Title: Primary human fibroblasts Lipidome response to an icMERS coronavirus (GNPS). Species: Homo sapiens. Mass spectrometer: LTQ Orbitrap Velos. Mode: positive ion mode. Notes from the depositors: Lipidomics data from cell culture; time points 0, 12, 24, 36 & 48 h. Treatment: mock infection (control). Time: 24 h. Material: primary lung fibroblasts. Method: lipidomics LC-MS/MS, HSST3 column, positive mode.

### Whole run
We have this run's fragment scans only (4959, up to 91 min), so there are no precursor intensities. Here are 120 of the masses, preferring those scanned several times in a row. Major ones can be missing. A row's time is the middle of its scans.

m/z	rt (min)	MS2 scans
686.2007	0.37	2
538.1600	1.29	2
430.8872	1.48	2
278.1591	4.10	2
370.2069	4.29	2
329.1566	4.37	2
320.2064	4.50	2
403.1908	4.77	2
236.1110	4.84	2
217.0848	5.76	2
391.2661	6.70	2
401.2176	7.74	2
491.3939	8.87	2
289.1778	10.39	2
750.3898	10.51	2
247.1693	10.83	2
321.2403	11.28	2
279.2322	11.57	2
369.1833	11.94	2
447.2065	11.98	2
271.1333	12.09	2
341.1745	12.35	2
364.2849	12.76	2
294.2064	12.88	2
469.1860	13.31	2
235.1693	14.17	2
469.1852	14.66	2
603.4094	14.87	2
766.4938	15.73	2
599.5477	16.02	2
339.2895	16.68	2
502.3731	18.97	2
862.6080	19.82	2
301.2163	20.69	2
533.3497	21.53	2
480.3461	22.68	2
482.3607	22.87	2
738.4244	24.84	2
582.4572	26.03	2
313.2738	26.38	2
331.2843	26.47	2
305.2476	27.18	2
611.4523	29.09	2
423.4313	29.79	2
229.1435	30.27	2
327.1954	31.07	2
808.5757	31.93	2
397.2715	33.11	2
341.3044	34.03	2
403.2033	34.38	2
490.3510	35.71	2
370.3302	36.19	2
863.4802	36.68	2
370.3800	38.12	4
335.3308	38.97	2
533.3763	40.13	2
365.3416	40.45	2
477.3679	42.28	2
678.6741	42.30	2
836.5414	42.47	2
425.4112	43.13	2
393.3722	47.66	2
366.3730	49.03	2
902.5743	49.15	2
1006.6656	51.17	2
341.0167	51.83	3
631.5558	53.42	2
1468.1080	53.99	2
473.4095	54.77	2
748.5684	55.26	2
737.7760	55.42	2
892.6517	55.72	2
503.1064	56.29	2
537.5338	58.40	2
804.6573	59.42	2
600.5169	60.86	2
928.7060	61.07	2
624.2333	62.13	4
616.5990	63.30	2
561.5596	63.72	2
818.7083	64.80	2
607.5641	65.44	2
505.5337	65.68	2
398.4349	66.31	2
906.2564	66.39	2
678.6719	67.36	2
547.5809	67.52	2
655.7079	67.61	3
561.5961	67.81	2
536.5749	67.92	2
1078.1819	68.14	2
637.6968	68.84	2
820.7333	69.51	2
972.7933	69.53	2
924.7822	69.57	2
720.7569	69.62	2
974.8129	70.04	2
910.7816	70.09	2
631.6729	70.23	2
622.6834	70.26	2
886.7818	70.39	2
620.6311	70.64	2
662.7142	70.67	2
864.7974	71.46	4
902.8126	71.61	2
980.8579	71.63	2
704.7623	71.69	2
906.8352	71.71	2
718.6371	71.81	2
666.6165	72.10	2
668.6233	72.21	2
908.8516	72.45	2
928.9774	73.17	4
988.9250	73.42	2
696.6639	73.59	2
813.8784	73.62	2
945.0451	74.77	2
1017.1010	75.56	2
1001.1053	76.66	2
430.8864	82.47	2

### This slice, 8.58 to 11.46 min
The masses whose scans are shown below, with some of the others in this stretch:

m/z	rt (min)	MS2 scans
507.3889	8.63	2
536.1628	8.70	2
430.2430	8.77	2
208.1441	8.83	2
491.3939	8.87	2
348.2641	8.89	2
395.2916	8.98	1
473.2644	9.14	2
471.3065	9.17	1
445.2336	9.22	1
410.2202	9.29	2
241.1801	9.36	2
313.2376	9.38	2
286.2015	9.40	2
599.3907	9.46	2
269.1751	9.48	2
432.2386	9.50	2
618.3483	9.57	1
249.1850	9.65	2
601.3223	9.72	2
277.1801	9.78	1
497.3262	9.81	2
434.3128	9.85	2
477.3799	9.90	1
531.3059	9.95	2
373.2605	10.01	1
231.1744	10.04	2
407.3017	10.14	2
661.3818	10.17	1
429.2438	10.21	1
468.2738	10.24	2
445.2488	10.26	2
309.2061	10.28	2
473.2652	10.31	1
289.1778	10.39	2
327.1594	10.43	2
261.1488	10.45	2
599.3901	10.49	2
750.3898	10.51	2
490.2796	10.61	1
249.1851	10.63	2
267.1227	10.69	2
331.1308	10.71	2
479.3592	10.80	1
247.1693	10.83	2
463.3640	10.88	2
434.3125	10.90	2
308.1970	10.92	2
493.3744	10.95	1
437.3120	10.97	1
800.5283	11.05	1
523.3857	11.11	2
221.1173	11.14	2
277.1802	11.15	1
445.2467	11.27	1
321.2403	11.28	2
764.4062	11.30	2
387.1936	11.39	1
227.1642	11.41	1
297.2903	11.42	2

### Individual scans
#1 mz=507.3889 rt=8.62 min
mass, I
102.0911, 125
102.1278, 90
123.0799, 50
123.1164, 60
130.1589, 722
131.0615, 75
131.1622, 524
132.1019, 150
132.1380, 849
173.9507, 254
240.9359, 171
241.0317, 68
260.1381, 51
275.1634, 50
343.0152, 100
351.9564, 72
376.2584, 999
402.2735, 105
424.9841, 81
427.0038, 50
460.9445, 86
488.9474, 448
Tentative composition C28H51N4O4+. This scan alone may not settle the call.
Assigned peaks:
- 102.0911: C5H12NO+
- 102.1278: C6H16N+
- 123.0799: C8H11O+
- 123.1164: C9H15+
- 130.1589: C8H20N+
- 131.0615: C8H7N2+
- 132.1019: C6H14NO2+
- 132.1380: C7H18NO+
- 260.1381: C14H18N3O2+
- 275.1634: C17H23O3+
- 376.2584: C21H34N3O3+

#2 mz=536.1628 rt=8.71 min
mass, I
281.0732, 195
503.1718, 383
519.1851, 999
Likely siloxane background ion. This scan alone may not settle the call.

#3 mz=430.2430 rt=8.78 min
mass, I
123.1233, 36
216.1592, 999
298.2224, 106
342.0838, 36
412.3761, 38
[M+H]+ of C21H35NO8, probably COC(=O)CCC(=O)OCCN1C(C)(C)CC(OC(=O)CCC(=O)OC)CC1(C)C. This scan alone may not settle the call.
Assigned peaks:
- 216.1592: C11H22NO3+
Possible structures for C21H35NO8 [M+H]+ (probability):
- COC(=O)CCC(=O)OCCN1C(C)(C)CC(OC(=O)CCC(=O)OC)CC1(C)C (73%)
- something else (27%)

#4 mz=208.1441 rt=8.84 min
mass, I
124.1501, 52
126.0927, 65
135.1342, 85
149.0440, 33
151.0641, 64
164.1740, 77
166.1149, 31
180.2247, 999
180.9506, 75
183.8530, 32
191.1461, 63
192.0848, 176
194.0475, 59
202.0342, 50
The ion is C11H18N3O+. This scan alone may not settle the call.

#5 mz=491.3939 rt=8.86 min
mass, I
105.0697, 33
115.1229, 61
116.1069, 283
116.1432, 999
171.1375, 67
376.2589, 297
Low-mass fragments fit 116.1432 C7H18N+, 115.1229 C6H15N2+. Tentative formulas, best first: C28H51N4O3+, score 0.10. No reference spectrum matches.

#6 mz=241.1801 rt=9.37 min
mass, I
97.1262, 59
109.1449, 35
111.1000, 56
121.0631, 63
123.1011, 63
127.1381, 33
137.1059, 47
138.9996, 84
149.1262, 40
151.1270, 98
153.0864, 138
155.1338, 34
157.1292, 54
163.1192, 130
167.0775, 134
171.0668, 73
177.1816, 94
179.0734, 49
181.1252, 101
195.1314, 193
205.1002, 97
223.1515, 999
The ion is C14H25O3+. This scan alone may not settle the call. Some main peaks are unassigned, so the spectrum may be mixed.

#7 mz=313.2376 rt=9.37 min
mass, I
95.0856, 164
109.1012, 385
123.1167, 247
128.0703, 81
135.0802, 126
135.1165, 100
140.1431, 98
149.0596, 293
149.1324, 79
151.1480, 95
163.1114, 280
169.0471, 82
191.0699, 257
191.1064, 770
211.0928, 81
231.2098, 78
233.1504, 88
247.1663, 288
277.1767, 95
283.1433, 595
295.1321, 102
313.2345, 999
Tentative composition C18H33O4+. This scan alone may not settle the call.

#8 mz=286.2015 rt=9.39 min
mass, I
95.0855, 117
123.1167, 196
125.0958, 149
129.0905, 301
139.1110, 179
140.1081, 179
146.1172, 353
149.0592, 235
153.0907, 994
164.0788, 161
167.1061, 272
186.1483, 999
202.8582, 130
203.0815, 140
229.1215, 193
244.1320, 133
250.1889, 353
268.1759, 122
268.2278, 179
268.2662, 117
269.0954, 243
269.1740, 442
The ion is C15H28NO4+.
Assigned peaks:
- 95.0855: C7H11+
- 123.1167: C9H15+
- 125.0958: C8H13O+
- 129.0905: C7H13O2+
- 139.1110: C9H15O+
- 140.1081: C8H14NO+
- 146.1172: C7H16NO2+
- 149.0592: C9H9O2+
- 153.0907: C9H13O2+
- 167.1061: C10H15O2+
- 186.1483: C10H20NO2+
- 269.1740: C15H25O4+

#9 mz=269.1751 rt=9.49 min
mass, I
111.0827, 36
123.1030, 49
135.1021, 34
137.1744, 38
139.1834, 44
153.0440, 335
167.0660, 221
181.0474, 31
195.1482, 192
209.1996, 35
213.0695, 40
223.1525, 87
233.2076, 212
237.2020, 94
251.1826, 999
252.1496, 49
The ion is C15H25O4+. This scan alone may not settle the call. Some main peaks are unassigned, so the spectrum may be mixed.

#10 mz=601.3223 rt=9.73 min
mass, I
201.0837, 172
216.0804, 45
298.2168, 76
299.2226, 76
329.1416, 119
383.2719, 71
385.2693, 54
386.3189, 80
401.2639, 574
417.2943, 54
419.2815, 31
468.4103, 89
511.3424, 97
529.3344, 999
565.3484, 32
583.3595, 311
[M+H]+ of C30H48O12; probably (AA-BD)3 cyclic, O=C1CCCCC(=O)OCCCCOC(=O)CCCCC(=O)OCCCCOC(=O)CCCCC(=O)OCCCCO1 or a near isomer. This scan alone may not settle the call.
Assigned peaks:
- 299.2226: C17H31O4+
- 329.1416: C12H25O10+
- 385.2693: C25H37O3+
- 401.2639: C25H37O4+
- 529.3344: C28H49O9+
Possible structures for C30H48O12 [M+H]+ (probability):
- (AA-BD)3 cyclic, O=C1CCCCC(=O)OCCCCOC(=O)CCCCC(=O)OCCCCOC(=O)CCCCC(=O)OCCCCO1 (25%)
- something else (75%)

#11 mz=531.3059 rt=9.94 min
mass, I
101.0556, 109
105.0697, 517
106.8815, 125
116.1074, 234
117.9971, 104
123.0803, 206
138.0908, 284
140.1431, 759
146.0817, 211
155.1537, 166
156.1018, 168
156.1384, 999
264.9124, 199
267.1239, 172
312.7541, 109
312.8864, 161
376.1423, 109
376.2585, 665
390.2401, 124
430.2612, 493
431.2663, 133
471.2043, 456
Low-mass fragments fit 155.1537 C9H19N2+, 140.1431 C9H18N+. Formula: undetermined. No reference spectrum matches.

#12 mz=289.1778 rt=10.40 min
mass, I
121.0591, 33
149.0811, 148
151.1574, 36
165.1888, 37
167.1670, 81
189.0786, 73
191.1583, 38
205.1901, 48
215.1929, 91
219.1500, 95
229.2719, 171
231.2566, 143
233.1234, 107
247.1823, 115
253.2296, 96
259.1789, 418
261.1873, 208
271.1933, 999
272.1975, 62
Tentative composition C18H25O3+. This scan alone may not settle the call. Some main peaks are unassigned, so the spectrum may be mixed.

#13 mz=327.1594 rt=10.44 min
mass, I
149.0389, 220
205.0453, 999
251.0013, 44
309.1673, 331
The ion is C20H23O4+. This scan alone may not settle the call. Some main peaks are unassigned, so the spectrum may be mixed.

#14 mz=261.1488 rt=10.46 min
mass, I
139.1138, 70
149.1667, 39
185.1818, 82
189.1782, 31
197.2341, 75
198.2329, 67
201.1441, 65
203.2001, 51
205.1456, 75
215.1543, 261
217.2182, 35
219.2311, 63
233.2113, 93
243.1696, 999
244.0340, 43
The ion is C16H21O3+. This scan alone may not settle the call. Some main peaks are unassigned, so the spectrum may be mixed.

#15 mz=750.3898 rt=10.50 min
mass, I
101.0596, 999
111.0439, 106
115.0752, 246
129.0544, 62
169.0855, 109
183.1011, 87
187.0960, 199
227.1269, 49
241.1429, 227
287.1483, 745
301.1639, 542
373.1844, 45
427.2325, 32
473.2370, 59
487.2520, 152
C35H60NO16+; most likely C35H56O16 as [M+NH4]+. No structure assigned.
Assigned peaks:
- 101.0596: C5H9O2+
- 111.0439: C6H7O2+
- 115.0752: C6H11O2+
- 129.0544: C6H9O3+
- 169.0855: C9H13O3+
- 183.1011: C10H15O3+
- 187.0960: C9H15O4+
- 227.1269: C12H19O4+
- 241.1429: C13H21O4+
- 287.1483: C14H23O6+
- 301.1639: C15H25O6+
- 373.1844: C18H29O8+
- 473.2370: C23H37O10+
- 487.2520: C24H39O10+

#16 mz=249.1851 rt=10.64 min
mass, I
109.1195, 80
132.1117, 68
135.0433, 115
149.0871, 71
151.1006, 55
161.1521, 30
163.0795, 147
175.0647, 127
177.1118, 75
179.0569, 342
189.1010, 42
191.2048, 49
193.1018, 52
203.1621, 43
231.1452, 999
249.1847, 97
The ion is C16H25O2+. This scan alone may not settle the call. Some main peaks are unassigned, so the spectrum may be mixed.

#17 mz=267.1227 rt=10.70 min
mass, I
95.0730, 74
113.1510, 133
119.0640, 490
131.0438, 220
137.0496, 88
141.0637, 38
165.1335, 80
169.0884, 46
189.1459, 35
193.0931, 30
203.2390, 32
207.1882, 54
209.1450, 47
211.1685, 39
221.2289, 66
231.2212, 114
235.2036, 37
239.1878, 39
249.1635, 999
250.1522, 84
Tentative composition C14H19O5+. This scan alone may not settle the call. Some main peaks are unassigned, so the spectrum may be mixed.

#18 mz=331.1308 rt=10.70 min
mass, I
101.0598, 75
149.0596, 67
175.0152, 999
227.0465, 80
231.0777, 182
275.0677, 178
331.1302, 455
Tentative composition C15H24O6P+.
Assigned peaks:
- 101.0598: C5H9O2+
- 149.0596: C9H9O2+
- 175.0152: C6H8O4P+
- 227.0465: C10H12O4P+
- 231.0777: C10H16O4P+
- 275.0677: C11H16O6P+
- 331.1302: C15H24O6P+ (precursor)
Possible structures for C15H23O6P [M+H]+ (probability):
- CCCCOP(=O)(OCC1(CO)COC1)Oc1ccccc1 (in silico) (15%)
- something else (85%)

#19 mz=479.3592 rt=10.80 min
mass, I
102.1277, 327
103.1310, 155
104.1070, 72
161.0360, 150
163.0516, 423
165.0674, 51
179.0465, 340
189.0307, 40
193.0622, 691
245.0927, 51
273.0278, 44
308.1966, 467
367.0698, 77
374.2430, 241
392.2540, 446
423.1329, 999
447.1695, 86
Low-mass fragments fit 104.1070 C5H14NO+, 102.1277 C6H16N+. Formula: undetermined. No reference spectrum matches.

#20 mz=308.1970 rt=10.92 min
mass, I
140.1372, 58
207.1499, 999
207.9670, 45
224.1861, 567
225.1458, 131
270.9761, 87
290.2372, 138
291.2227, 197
C16H26N3O3+; most likely C16H25N3O3 as [M+H]+. No structure assigned. This scan alone may not settle the call.
Assigned peaks:
- 207.1499: C12H19N2O+

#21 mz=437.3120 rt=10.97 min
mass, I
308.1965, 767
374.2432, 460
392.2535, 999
Tentative composition C23H41N4O4+.
Assigned peaks:
- 308.1965: C16H26N3O3+
- 374.2432: C21H32N3O3+
- 392.2535: C21H34N3O4+

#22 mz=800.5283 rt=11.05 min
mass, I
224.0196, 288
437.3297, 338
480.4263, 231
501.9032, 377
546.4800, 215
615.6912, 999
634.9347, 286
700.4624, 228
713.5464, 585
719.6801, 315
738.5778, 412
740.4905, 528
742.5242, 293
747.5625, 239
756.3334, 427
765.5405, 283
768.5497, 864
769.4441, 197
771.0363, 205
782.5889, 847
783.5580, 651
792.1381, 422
Tentative composition C42H70N7O8+. This ion alone may not settle the call. Some main peaks are unassigned, so the spectrum may be mixed.

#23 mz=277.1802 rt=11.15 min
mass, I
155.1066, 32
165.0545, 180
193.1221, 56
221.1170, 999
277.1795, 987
C17H25O3+; most likely C17H24O3 as [M+H]+. No structure assigned.
Assigned peaks:
- 165.0545: C9H9O3+
- 193.1221: C12H17O2+
- 221.1170: C13H17O3+
- 277.1795: C17H25O3+ (precursor)

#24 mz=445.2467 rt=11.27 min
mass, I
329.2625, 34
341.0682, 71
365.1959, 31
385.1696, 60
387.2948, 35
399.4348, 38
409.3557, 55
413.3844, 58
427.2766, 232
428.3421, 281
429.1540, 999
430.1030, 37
Likely siloxane background ion. This scan alone may not settle the call.

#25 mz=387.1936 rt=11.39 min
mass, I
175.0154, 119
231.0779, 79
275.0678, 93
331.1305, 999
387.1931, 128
Losses from the precursor: C4H8 to 331.1305. Tentative formulas, best first: C18H31N2O5S+, score 0.15. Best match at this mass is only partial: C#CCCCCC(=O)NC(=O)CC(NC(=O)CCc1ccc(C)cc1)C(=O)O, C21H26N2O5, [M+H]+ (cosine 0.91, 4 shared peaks).

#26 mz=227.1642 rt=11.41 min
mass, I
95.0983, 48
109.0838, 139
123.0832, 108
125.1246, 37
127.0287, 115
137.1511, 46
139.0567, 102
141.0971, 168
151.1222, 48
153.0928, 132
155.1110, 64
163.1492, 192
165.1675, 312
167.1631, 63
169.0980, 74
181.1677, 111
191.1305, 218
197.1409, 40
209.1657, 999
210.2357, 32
The ion is C13H23O3+. This scan alone may not settle the call. Some main peaks are unassigned, so the spectrum may be mixed.

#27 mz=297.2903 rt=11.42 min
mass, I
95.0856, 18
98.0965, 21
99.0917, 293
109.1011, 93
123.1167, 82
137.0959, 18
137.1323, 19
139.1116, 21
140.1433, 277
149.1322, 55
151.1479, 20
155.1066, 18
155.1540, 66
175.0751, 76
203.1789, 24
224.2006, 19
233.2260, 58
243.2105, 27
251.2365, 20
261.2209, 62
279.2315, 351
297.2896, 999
C18H37N2O+; most likely C18H36N2O as [M+H]+. No structure assigned.
Assigned peaks:
- 95.0856: C7H11+
- 98.0965: C6H12N+
- 99.0917: C5H11N2+
- 109.1011: C8H13+
- 123.1167: C9H15+
- 137.0959: C9H13O+
- 137.1323: C10H17+
- 139.1116: C9H15O+
- 140.1433: C9H18N+
- 149.1322: C11H17+
- 151.1479: C11H19+
- 155.1540: C9H19N2+
- 224.2006: C14H26NO+
- 233.2260: C17H29+
- 251.2365: C17H31O+
- 297.2896: C18H37N2O+ (precursor)
Possible structures for C18H36N2O [M+H]+ (probability):
- N-(2,2,6,6-tetramethylpiperidin-4-yl)nonanamide, CCCCCCCCC(=O)NC1CC(C)(C)NC(C)(C)C1 (16%)
- CC1(C)CC(OC2CC(C)(C)NC(C)(C)C2)CC(C)(C)N1 (14%)
- CC1(C)CCCC(C)(C)N1N1C(C)(C)CC(O)CC1(C)C (10%)
- something else (60%)

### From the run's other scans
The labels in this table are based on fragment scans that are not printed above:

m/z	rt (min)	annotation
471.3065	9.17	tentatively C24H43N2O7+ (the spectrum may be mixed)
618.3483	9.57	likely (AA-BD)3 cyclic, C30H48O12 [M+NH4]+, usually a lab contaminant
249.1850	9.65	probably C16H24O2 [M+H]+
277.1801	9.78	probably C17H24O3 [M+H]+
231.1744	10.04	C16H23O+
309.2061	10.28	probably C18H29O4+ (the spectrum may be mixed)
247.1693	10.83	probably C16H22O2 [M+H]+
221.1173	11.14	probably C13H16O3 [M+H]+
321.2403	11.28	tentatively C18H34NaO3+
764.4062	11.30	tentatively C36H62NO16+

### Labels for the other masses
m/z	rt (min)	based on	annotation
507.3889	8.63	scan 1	tentatively C28H51N4O4+
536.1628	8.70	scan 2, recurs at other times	probably a siloxane background ion (perhaps background, or a peak's tail)
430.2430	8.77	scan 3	likely COC(=O)CCC(=O)OCCN1C(C)(C)CC(OC(=O)CCC(=O)OC)CC1(C)C, C21H35NO8 [M+H]+, usually a lab contaminant
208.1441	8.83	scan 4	probably C11H18N3O+
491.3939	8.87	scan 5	unknown
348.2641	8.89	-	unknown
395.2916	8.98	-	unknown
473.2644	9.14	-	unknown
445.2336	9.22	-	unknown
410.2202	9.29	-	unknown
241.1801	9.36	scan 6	probably C14H25O3+ (the spectrum may be mixed)
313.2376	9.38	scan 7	tentatively C18H33O4+
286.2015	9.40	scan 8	C15H28NO4+
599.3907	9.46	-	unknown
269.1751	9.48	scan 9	probably C15H25O4+ (the spectrum may be mixed)
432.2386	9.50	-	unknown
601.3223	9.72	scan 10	likely (AA-BD)3 cyclic or an isomer, C30H48O12 [M+H]+, usually a lab contaminant
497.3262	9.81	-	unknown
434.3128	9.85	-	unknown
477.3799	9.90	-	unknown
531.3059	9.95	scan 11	unknown
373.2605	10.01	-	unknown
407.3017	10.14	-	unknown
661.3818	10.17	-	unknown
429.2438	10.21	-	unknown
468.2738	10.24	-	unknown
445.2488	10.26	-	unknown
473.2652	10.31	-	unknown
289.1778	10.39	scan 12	tentatively C18H25O3+ (the spectrum may be mixed)
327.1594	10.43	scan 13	probably C20H23O4+ (the spectrum may be mixed)
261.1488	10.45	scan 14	probably C16H21O3+ (the spectrum may be mixed)
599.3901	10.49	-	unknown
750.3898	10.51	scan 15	probably C35H56O16 [M+NH4]+
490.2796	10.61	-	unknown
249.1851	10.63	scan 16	probably C16H25O2+ (the spectrum may be mixed)
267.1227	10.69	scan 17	tentatively C14H19O5+ (the spectrum may be mixed)
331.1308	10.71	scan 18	tentatively C15H24O6P+
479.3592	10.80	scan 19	unknown
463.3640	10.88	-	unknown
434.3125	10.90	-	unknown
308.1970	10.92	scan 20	probably C16H25N3O3 [M+H]+
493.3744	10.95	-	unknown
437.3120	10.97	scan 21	tentatively C23H41N4O4+
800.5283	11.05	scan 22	tentatively C42H70N7O8+ (the spectrum may be mixed)
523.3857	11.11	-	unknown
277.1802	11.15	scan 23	probably C17H24O3 [M+H]+
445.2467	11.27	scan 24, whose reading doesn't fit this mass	unknown
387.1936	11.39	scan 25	unknown
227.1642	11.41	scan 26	probably C13H23O3+ (the spectrum may be mixed)
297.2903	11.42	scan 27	probably C18H36N2O [M+H]+